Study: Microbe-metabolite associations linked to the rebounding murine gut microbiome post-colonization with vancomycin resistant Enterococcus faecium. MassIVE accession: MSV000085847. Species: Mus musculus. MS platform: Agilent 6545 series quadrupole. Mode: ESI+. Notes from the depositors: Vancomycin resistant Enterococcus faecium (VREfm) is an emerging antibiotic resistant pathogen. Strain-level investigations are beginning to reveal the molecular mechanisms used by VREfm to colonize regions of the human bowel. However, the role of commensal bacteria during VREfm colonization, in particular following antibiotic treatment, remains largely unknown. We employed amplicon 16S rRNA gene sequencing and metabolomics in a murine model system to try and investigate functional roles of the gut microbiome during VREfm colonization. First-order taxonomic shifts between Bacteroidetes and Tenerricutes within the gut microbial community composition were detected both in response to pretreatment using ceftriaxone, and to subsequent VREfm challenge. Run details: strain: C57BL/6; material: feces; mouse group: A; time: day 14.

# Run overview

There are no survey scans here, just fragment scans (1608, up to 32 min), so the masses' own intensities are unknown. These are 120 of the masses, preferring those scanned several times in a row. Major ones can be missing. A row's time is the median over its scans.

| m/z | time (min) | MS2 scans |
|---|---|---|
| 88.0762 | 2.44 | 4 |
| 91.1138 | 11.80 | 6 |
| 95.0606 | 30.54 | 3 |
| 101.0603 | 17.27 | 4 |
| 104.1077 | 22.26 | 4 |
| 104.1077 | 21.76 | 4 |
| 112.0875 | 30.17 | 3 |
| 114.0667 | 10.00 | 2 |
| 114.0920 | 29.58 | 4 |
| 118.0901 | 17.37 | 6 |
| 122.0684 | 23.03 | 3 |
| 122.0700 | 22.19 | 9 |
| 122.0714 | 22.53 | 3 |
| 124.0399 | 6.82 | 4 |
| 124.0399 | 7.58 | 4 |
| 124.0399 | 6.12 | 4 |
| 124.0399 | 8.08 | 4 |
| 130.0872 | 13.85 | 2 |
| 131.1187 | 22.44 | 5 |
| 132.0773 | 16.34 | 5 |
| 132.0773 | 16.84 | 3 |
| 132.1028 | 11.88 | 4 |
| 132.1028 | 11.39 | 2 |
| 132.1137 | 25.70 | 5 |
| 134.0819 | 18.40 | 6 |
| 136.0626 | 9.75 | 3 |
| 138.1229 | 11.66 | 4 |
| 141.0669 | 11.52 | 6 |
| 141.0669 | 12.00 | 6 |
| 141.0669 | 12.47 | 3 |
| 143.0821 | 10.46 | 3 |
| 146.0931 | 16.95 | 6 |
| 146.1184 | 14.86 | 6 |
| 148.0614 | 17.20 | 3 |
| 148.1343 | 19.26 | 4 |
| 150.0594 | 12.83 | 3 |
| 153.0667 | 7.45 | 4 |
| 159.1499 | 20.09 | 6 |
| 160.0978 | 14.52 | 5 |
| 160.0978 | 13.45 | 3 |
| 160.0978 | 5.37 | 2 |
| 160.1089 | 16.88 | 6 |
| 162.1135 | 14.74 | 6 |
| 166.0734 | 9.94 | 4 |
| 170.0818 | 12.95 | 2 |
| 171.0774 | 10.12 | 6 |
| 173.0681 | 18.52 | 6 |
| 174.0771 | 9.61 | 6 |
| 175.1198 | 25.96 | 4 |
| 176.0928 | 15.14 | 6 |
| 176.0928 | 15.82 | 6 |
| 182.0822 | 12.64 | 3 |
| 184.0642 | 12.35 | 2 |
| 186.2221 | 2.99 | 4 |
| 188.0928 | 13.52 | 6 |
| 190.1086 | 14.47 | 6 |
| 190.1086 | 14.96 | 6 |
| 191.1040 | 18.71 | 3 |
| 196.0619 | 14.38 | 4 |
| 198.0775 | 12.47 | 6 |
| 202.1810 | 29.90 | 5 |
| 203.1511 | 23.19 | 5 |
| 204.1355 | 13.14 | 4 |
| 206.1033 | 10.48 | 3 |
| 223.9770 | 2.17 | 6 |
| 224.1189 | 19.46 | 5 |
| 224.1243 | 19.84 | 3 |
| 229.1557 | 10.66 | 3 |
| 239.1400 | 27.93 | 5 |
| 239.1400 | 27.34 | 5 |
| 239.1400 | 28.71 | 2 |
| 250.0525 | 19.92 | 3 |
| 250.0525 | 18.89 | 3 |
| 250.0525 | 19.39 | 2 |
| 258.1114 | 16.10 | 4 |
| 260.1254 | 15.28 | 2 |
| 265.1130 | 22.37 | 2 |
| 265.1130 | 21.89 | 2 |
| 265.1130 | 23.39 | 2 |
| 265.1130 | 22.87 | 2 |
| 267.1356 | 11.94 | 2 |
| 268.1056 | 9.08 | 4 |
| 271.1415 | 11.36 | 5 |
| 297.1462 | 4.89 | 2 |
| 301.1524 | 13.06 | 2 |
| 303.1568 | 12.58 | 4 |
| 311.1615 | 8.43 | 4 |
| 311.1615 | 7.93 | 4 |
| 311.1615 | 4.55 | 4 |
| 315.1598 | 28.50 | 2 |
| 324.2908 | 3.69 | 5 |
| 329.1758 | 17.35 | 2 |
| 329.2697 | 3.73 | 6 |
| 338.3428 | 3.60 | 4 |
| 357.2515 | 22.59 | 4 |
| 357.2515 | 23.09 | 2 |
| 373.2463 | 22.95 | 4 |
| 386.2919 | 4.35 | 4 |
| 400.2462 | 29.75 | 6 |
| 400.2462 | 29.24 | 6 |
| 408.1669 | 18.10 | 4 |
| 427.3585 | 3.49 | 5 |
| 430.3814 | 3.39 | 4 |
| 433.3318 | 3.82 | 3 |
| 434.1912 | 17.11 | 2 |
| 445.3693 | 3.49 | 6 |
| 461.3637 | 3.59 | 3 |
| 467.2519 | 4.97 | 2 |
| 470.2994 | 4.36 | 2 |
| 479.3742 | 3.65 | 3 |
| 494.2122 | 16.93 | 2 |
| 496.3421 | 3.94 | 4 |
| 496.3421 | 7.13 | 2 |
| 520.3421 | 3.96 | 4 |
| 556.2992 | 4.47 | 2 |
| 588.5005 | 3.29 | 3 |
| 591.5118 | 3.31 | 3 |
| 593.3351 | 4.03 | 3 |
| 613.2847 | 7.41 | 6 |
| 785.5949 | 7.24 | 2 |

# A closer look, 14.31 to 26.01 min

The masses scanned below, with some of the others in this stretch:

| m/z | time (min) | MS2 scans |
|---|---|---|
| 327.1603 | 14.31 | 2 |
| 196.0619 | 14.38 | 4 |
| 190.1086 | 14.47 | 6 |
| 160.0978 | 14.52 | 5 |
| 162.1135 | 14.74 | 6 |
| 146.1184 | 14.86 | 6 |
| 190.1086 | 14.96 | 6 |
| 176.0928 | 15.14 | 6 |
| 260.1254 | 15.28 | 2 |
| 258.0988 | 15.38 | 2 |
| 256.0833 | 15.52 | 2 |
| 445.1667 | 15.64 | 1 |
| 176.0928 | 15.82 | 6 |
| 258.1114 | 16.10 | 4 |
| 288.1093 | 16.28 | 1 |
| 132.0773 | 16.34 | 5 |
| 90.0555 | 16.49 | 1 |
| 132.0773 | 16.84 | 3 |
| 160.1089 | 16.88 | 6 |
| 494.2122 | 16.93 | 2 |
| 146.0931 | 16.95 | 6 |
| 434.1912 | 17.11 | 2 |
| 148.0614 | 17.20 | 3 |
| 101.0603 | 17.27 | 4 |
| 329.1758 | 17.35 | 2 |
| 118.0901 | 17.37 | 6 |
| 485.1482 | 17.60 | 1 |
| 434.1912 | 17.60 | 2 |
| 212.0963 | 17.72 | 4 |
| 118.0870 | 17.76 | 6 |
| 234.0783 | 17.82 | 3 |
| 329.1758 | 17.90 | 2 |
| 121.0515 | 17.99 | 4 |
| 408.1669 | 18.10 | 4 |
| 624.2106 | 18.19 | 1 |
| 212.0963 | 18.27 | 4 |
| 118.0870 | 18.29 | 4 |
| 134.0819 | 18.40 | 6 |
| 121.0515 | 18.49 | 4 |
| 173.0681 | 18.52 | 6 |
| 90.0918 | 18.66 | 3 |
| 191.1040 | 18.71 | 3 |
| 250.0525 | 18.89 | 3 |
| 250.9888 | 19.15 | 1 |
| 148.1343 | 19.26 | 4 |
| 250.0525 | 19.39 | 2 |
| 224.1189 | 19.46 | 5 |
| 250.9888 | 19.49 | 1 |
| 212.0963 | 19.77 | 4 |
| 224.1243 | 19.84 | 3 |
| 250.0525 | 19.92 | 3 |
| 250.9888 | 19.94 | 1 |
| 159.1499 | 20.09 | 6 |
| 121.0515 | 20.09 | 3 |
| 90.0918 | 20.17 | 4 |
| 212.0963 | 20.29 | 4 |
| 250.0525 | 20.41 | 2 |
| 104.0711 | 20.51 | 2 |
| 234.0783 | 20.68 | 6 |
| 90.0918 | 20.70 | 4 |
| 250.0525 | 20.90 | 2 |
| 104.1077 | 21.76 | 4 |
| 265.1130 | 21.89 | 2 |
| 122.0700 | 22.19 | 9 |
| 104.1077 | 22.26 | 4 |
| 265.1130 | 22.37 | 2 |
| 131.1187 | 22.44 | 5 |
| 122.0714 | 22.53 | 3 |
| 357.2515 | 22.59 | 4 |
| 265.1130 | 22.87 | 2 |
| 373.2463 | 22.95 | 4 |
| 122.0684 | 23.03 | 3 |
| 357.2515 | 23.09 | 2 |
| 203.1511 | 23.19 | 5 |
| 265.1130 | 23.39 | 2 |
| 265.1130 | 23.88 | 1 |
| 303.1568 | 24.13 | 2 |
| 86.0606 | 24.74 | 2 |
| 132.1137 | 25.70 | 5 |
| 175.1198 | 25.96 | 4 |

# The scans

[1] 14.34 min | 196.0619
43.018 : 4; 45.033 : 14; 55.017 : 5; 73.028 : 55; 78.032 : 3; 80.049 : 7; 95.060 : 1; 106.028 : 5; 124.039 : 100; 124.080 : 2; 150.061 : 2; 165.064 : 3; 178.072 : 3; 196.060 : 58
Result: Assigned ions: 124.039 C6H6NO2+, 73.028 C3H5O2+. Ion C9H10NO4+, likely [M]+ of C9H10NO4; structure open. (p = 0.79). Class: Pyridines and derivatives.
Structure candidates for C9H10NO4 [M]+, most likely first: O=C(O)CC[n+]1cccc(C(=O)O)c1 (in silico): 17% | O=C(O)CC[n+]1ccc(C(=O)O)cc1 (in silico): 6% | not listed: 77%

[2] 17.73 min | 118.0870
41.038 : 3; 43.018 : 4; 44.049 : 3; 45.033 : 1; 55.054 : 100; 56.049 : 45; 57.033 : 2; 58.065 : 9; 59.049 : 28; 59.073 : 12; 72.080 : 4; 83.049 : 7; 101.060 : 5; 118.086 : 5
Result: C5H11NO2, [M+H]+: 5-aminopentanoate or an isomer (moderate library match). NCCCCC(=O)O

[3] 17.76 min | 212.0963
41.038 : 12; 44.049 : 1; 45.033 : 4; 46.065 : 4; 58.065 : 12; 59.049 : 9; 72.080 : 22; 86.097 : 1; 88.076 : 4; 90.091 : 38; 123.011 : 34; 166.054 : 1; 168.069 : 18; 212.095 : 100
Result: Ion formula C7H18NO4S+; adduct and structure open. (p = 1.00)

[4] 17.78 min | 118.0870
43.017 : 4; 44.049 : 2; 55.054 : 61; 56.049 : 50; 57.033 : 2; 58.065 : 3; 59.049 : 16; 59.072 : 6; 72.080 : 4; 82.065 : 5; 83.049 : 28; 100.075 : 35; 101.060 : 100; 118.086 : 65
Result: Tentative: 5-aminopentanoate (C5H11NO2, [M+H]+), C(CCCN)C(=O)O, or a close isomer. Could also be 3-Amino-2,2-dimethylpropanoic acid (CC(C)(CN)C(=O)O).

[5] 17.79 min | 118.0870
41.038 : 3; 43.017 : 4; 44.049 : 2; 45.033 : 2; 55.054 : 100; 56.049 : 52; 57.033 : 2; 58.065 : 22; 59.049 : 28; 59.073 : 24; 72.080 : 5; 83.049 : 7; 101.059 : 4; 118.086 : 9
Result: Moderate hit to 5-aminopentanoate, NCCCCC(=O)O; C5H11NO2 as [M+H]+. The formula is firmer than the structure.

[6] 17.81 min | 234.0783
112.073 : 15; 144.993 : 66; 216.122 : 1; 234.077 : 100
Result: Peaks explained: 144.993 C3H6NaO3S+, 112.073 C4H11NNaO+. Ion C7H17NNaO4S+, likely [M+Na]+ of C7H17NO4S; structure open. (p = 0.99).
Structure candidates for C7H17NO4S [M+Na]+, most likely first: C[N+](C)(CCO)CCCS(=O)(=O)[O-]: 50% | not listed: 50%

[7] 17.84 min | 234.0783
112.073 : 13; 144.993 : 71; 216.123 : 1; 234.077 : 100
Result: Ion C7H17NNaO4S+, likely [M+Na]+ of C7H17NO4S; structure open. (p = 0.99).
Structure candidates for C7H17NO4S [M+Na]+, most likely first: C[N+](C)(CCO)CCCS(=O)(=O)[O-]: 50% | not listed: 50%

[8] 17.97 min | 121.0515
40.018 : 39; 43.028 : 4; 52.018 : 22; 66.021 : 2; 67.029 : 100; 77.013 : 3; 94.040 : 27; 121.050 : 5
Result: Neutral losses: CHN (hydrogen cyanide) to 94.040. Level 2: Purine | C5H4N4 | [M+H]+ | c1ncc2nc[nH]c2n1

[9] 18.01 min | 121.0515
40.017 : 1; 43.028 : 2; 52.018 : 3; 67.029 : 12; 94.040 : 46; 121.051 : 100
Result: Assigned product ions: 94.040 C4H4N3+, 67.029 C3H3N2+, 52.018 C3H2N+, 40.017 C2H2N+. Putatively Purine (C5H4N4, [M+H]+): c1ncc2nc[nH]c2n1

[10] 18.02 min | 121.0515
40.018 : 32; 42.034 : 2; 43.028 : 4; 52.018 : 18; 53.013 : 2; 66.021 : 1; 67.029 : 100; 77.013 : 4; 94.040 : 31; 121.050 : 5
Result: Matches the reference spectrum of Purine. Formula C5H4N4, ion [M+H]+, structure c1nc2cncnc2[nH]1.

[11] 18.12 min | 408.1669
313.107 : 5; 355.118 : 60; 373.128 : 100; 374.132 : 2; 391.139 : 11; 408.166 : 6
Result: Ion formula C20H26NO8+; adduct and structure open. (p = 0.91)

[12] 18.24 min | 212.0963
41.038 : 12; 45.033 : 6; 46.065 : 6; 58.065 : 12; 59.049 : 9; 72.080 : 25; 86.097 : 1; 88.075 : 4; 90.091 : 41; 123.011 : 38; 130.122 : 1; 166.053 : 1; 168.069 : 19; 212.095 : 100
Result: Ion formula C7H18NO4S+; adduct and structure open. (p = 1.00)

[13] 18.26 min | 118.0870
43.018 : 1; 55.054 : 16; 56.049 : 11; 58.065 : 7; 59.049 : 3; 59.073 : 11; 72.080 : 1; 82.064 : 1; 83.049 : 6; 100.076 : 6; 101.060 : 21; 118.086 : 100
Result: Formula C5H11NO2, ion [M+H]+. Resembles 5-aminopentanoate (NCCCCC(=O)O) but not peak for peak; possibly an isomer. Ambiguous: 3-Amino-2,2-dimethylpropanoic acid (CC(C)(CN)C(=O)O) fits too.

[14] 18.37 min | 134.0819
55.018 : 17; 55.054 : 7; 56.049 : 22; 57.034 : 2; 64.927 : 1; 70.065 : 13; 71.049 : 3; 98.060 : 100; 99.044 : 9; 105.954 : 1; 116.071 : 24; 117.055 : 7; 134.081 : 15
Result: Ion C5H12NO3+, likely [M+H]+ of C5H11NO3; structure open. (p = 0.99). Class: Carboxylic acids and derivatives.
Structure candidates for C5H11NO3 [M+H]+, most likely first: 5-amino-4-hydroxypentanoic acid, NCC(O)CCC(=O)O: 9% | 4-amino-5-hydroxypentanoic acid, NC(CO)CCC(=O)O: 5% | not listed: 86%

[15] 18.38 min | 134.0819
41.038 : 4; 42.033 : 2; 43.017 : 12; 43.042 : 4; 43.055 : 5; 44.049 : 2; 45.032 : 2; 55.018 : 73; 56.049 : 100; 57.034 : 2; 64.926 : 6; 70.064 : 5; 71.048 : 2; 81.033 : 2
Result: Assigned ions: 56.049 C3H6N+, 55.018 C3H3O+, 43.017 C2H3O+. Ion formula C5H12NO3+; adduct and structure open. (p = 1.00)

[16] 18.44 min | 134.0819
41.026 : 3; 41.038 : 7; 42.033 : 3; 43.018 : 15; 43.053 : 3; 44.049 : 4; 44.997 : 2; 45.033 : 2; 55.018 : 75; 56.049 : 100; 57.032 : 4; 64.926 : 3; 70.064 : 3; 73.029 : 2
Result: Assigned ions: 56.049 C3H6N+, 55.018 C3H3O+, 43.018 C2H3O+, 41.038 C3H5+. Ion formula C5H12NO3+; adduct and structure open. (p = 1.00)

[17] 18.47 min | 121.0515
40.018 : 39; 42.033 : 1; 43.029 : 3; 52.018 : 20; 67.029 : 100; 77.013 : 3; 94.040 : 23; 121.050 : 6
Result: Fragment formulas: 67.029 C3H3N2+, 40.018 C2H2N+. Purine, C5H4N4, [M+H]+, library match (level 2). SMILES c1ncc2nc[nH]c2n1

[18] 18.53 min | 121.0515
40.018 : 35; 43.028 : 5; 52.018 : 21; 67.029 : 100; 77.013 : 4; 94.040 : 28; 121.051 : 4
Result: Level 2: Purine | C5H4N4 | [M+H]+ | c1ncc2nc[nH]c2n1 A positional isomer or stereoisomer could give the same spectrum.

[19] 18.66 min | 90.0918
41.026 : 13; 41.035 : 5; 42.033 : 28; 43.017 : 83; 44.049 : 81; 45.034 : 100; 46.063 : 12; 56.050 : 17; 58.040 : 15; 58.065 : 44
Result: Ion C4H12NO+, likely [M+H]+ of C4H11NO; structure open. (p = 0.98).
Structure candidates for C4H11NO [M+H]+, most likely first: Dimethylethanolamine, CN(C)CCO: 36% | not listed: 64%

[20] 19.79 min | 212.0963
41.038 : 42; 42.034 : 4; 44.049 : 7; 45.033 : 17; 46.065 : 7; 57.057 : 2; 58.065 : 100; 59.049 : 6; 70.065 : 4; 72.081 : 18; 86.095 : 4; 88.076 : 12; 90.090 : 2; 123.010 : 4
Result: Fragments: 88.076 C4H10NO+, 72.081 C4H10N+, 58.065 C3H8N+, 45.033 C2H5O+, 44.049 C2H6N+, 41.038 C3H5+. [M]+ of C7H18NO4S, probably C[N+](C)(CCO)CCCS(=O)(=O)[O-]. (p = 0.81).
Structure candidates for C7H17NO4S [M]+, most likely first: C[N+](C)(CCO)CCCS(=O)(=O)[O-]: 81% | not listed: 19%

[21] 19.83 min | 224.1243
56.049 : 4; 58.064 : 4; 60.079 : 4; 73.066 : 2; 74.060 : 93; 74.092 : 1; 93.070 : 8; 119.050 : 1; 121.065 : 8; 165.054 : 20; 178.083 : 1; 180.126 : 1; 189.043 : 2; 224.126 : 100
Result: Fragments with one fitting formula: 74.060 C3H8NO+.

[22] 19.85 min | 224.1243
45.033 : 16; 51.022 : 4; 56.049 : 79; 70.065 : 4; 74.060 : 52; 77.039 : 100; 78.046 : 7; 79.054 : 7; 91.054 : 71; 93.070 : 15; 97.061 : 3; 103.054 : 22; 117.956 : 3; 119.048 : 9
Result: Fragments with one fitting formula: 74.060 C3H8NO+, 56.049 C3H6N+.

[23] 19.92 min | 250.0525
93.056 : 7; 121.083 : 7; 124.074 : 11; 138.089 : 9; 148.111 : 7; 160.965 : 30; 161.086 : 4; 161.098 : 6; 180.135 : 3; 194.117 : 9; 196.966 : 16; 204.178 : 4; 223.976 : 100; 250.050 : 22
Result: Likely inorganic or metal-containing ion. A better scan would help confirm this. (p = 0.78)

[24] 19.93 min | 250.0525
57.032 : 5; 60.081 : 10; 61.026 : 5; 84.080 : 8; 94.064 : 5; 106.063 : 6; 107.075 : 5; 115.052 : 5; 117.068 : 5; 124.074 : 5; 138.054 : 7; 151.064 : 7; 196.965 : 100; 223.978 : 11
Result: Likely inorganic or metal-containing ion. A better scan would help confirm this. (p = 0.78)

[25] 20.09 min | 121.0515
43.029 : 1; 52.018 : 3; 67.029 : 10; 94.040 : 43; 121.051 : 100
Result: Assigned ions: 94.040 C4H4N3+, 67.029 C3H3N2+, 52.018 C3H2N+. [M+H]+ of C5H4N4, probably Purine, c1ncc2nc[nH]c2n1. (p = 0.86).
Structure candidates for C5H4N4 [M+H]+, most likely first: Purine, c1ncc2nc[nH]c2n1: 86% | not listed: 14%

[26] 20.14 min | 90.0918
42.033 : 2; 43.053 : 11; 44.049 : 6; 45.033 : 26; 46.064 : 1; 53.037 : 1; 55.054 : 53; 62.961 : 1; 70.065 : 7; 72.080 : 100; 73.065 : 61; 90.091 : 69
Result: [M+H]+ of C4H11NO; best candidate, uncertain: Dimethylethanolamine, CN(C)CCO. (p = 0.55).
Structure candidates for C4H11NO [M+H]+, most likely first: Dimethylethanolamine, CN(C)CCO: 55% | 3-aminobutan-2-ol, CC(N)C(C)O: 15% | not listed: 30%

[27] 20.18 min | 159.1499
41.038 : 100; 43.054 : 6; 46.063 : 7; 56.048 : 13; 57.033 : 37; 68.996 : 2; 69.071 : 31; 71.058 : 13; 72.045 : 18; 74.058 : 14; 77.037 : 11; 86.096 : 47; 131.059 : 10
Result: Ion C8H19N2O+, likely [M+H]+ of C8H18N2O; structure open. A better scan would help confirm this. (p = 0.93)

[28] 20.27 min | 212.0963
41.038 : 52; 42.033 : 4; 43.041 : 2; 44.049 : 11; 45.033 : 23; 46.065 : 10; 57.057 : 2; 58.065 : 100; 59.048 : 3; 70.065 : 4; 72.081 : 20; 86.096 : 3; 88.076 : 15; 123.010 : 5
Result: [M]+ of C7H18NO4S, probably C[N+](C)(CCO)CCCS(=O)(=O)[O-]. (p = 0.81).
Structure candidates for C7H17NO4S [M]+, most likely first: C[N+](C)(CCO)CCCS(=O)(=O)[O-]: 81% | not listed: 19%

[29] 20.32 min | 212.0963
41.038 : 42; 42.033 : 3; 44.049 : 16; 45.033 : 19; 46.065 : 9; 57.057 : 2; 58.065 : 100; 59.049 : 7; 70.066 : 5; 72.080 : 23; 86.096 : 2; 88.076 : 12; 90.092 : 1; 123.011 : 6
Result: [M]+ of C7H18NO4S, probably C[N+](C)(CCO)CCCS(=O)(=O)[O-]. (p = 0.81).
Structure candidates for C7H17NO4S [M]+, most likely first: C[N+](C)(CCO)CCCS(=O)(=O)[O-]: 81% | not listed: 19%

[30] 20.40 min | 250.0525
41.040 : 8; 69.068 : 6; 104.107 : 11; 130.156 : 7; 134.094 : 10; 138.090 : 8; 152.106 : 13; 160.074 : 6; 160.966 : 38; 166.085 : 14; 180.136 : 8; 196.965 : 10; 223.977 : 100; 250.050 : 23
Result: Likely inorganic or metal-containing ion. A better scan would help confirm this. (p = 0.78)

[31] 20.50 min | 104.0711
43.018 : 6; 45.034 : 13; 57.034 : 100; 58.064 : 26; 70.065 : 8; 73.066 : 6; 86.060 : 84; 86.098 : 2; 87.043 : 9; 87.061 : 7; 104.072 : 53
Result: Formula candidates: C4H10NO2+ 0.93. The first would be C4H9NO2 as [M+H]+. Under C4H10NO2+: peaks explained: 86.060 C4H8NO+, 57.034 C3H5O+, 45.034 C2H5O+, 43.018 C2H3O+. Losses from the precursor: H2O to 86.060, CH2O2 to 58.064.

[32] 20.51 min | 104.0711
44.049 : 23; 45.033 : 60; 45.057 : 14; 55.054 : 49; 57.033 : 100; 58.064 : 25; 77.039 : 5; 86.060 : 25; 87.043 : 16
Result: Peaks explained: 86.060 C4H8NO+, 58.064 C3H8N+, 57.033 C3H5O+, 45.033 C2H5O+. Likely 3-aminoisobutanoic acid, CC(CN)C(=O)O or a close isomer (C4H9NO2, [M+H]+). (p = 0.76). Class: Carboxylic acids and derivatives.
Structure candidates for C4H9NO2 [M+H]+, most likely first: 3-aminoisobutanoic acid, CC(CN)C(=O)O: 44% | not listed: 56%

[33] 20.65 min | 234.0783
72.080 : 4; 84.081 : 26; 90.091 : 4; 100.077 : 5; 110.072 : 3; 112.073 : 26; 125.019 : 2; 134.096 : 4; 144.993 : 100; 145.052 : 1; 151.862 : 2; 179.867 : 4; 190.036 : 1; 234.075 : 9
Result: Ion C7H17NNaO4S+, likely [M+Na]+ of C7H17NO4S; structure open. (p = 0.83).
Structure candidates for C7H17NO4S [M+Na]+, most likely first: C[N+](C)(CCO)CCCS(=O)(=O)[O-]: 48% | not listed: 52%

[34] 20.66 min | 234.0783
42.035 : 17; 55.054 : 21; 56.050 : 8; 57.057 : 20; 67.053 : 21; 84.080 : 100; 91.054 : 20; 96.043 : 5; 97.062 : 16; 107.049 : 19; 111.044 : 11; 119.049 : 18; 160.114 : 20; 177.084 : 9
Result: Ion C7H17NNaO4S+, likely [M+Na]+ of C7H17NO4S; structure open. A better scan would help confirm this. (p = 0.90).
Structure candidates for C7H17NO4S [M+Na]+, most likely first: C[N+](C)(CCO)CCCS(=O)(=O)[O-]: 36% | not listed: 64%

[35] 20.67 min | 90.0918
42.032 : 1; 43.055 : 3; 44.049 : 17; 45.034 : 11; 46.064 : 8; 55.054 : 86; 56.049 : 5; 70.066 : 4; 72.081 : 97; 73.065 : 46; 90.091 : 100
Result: [M+H]+ of C4H11NO; best candidate, uncertain: Dimethylethanolamine, CN(C)CCO. (p = 0.55).
Structure candidates for C4H11NO [M+H]+, most likely first: Dimethylethanolamine, CN(C)CCO: 55% | 3-aminobutan-2-ol, CC(N)C(C)O: 15% | not listed: 30%

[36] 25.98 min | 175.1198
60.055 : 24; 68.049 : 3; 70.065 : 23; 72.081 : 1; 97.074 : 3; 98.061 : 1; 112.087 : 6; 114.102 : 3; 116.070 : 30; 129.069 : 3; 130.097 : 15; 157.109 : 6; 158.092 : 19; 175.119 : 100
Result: [M+H]+ of C6H14N4O2, probably Arginine, NC(N)=NCCCC(N)C(=O)O. (p = 0.85).
Structure candidates for C6H14N4O2 [M+H]+, most likely first: Arginine, NC(N)=NCCCC(N)C(=O)O: 85% | not listed: 15%

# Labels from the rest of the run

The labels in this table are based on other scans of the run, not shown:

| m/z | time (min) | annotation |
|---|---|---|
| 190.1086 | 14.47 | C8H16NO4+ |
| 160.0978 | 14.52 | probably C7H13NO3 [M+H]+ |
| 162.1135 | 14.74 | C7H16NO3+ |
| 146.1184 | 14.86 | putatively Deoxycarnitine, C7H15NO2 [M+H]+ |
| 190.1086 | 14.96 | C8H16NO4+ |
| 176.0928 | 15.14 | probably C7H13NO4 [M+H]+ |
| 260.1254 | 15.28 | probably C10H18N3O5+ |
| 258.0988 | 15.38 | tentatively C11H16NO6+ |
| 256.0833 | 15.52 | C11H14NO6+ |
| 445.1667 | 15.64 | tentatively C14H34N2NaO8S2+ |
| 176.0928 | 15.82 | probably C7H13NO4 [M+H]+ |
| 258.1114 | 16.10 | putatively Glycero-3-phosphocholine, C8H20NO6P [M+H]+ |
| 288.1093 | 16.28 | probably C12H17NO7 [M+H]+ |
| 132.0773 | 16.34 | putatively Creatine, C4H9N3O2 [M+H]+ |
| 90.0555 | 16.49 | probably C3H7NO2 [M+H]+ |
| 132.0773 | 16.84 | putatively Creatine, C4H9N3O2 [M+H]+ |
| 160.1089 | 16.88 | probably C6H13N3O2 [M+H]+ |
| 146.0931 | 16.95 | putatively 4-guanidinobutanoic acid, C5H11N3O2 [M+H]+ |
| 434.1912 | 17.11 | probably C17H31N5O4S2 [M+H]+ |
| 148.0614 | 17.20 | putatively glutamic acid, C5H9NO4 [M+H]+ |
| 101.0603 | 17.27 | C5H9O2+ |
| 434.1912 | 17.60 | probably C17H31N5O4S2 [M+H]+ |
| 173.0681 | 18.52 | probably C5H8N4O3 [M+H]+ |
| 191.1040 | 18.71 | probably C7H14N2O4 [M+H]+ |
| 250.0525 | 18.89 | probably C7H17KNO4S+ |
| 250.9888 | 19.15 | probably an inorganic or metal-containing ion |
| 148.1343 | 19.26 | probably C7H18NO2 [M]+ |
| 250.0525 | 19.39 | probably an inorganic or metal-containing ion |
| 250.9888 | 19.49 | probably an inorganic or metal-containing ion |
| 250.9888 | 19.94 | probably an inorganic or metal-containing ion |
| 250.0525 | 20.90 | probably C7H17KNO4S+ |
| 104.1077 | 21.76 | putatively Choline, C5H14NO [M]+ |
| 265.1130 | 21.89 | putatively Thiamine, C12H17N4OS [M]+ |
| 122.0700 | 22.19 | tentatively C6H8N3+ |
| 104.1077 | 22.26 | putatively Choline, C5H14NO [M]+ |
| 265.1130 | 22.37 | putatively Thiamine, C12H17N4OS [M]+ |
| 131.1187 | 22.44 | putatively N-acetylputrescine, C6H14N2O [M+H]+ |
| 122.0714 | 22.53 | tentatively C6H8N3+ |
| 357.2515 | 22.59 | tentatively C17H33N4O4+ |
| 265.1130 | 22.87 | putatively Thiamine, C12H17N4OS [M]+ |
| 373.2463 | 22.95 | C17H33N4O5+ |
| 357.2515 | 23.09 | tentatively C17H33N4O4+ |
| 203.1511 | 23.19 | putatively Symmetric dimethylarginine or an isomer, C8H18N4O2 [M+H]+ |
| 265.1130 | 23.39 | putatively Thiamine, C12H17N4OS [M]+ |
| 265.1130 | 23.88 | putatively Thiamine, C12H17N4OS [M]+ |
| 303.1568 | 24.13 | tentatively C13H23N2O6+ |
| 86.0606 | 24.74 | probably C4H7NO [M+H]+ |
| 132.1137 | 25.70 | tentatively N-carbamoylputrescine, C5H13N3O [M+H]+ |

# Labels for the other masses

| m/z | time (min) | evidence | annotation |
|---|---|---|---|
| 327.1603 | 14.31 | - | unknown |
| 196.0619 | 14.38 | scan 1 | probably C9H10NO4 [M]+ |
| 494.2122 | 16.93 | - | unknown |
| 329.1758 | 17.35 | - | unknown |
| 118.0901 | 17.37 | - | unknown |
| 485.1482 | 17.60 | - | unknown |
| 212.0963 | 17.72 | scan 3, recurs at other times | C7H18NO4S+ (perhaps background, or a peak's tail) |
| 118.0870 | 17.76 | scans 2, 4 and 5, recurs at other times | tentatively 5-aminopentanoate or an isomer, C5H11NO2 [M+H]+ (perhaps background, or a peak's tail) |
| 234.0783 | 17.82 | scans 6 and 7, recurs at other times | probably C7H17NO4S [M+Na]+ (perhaps background, or a peak's tail) |
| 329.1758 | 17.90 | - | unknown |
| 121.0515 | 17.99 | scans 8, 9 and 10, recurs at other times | putatively Purine, C5H4N4 [M+H]+ (perhaps background, or a peak's tail) |
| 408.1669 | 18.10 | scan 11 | C20H26NO8+ |
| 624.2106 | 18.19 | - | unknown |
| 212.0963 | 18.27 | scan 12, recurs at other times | C7H18NO4S+ (perhaps background, or a peak's tail) |
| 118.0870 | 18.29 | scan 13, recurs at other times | tentatively 5-aminopentanoate or an isomer, C5H11NO2 [M+H]+ (perhaps background, or a peak's tail) |
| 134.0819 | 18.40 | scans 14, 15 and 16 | probably C5H11NO3 [M+H]+ |
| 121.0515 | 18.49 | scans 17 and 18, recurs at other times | putatively Purine, C5H4N4 [M+H]+ (perhaps background, or a peak's tail) |
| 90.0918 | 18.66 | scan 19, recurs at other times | probably C4H11NO [M+H]+ (perhaps background, or a peak's tail) |
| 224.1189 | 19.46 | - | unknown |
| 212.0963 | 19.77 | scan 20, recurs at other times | likely C[N+](C)(CCO)CCCS(=O)(=O)[O-], C7H18NO4S [M]+, usually a lab contaminant (perhaps background, or a peak's tail) |
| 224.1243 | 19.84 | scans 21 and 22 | unknown |
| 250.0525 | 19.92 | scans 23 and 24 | probably an inorganic or metal-containing ion |
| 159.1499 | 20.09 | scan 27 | probably C8H18N2O [M+H]+ |
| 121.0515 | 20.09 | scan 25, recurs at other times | likely Purine, C5H4N4 [M+H]+ (perhaps background, or a peak's tail) |
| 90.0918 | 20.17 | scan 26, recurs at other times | tentatively Dimethylethanolamine, C4H11NO [M+H]+ (perhaps background, or a peak's tail) |
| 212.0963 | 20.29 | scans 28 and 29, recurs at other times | likely C[N+](C)(CCO)CCCS(=O)(=O)[O-], C7H18NO4S [M]+, usually a lab contaminant (perhaps background, or a peak's tail) |
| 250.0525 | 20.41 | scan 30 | probably an inorganic or metal-containing ion |
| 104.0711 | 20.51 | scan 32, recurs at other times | likely 3-aminoisobutanoic acid or an isomer, C4H9NO2 [M+H]+ (perhaps background, or a peak's tail) |
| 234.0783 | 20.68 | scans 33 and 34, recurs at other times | probably C7H17NO4S [M+Na]+ (perhaps background, or a peak's tail) |
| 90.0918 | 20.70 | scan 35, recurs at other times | tentatively Dimethylethanolamine, C4H11NO [M+H]+ (perhaps background, or a peak's tail) |
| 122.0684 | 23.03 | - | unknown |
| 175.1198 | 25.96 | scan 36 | likely Arginine, C6H14N4O2 [M+H]+ |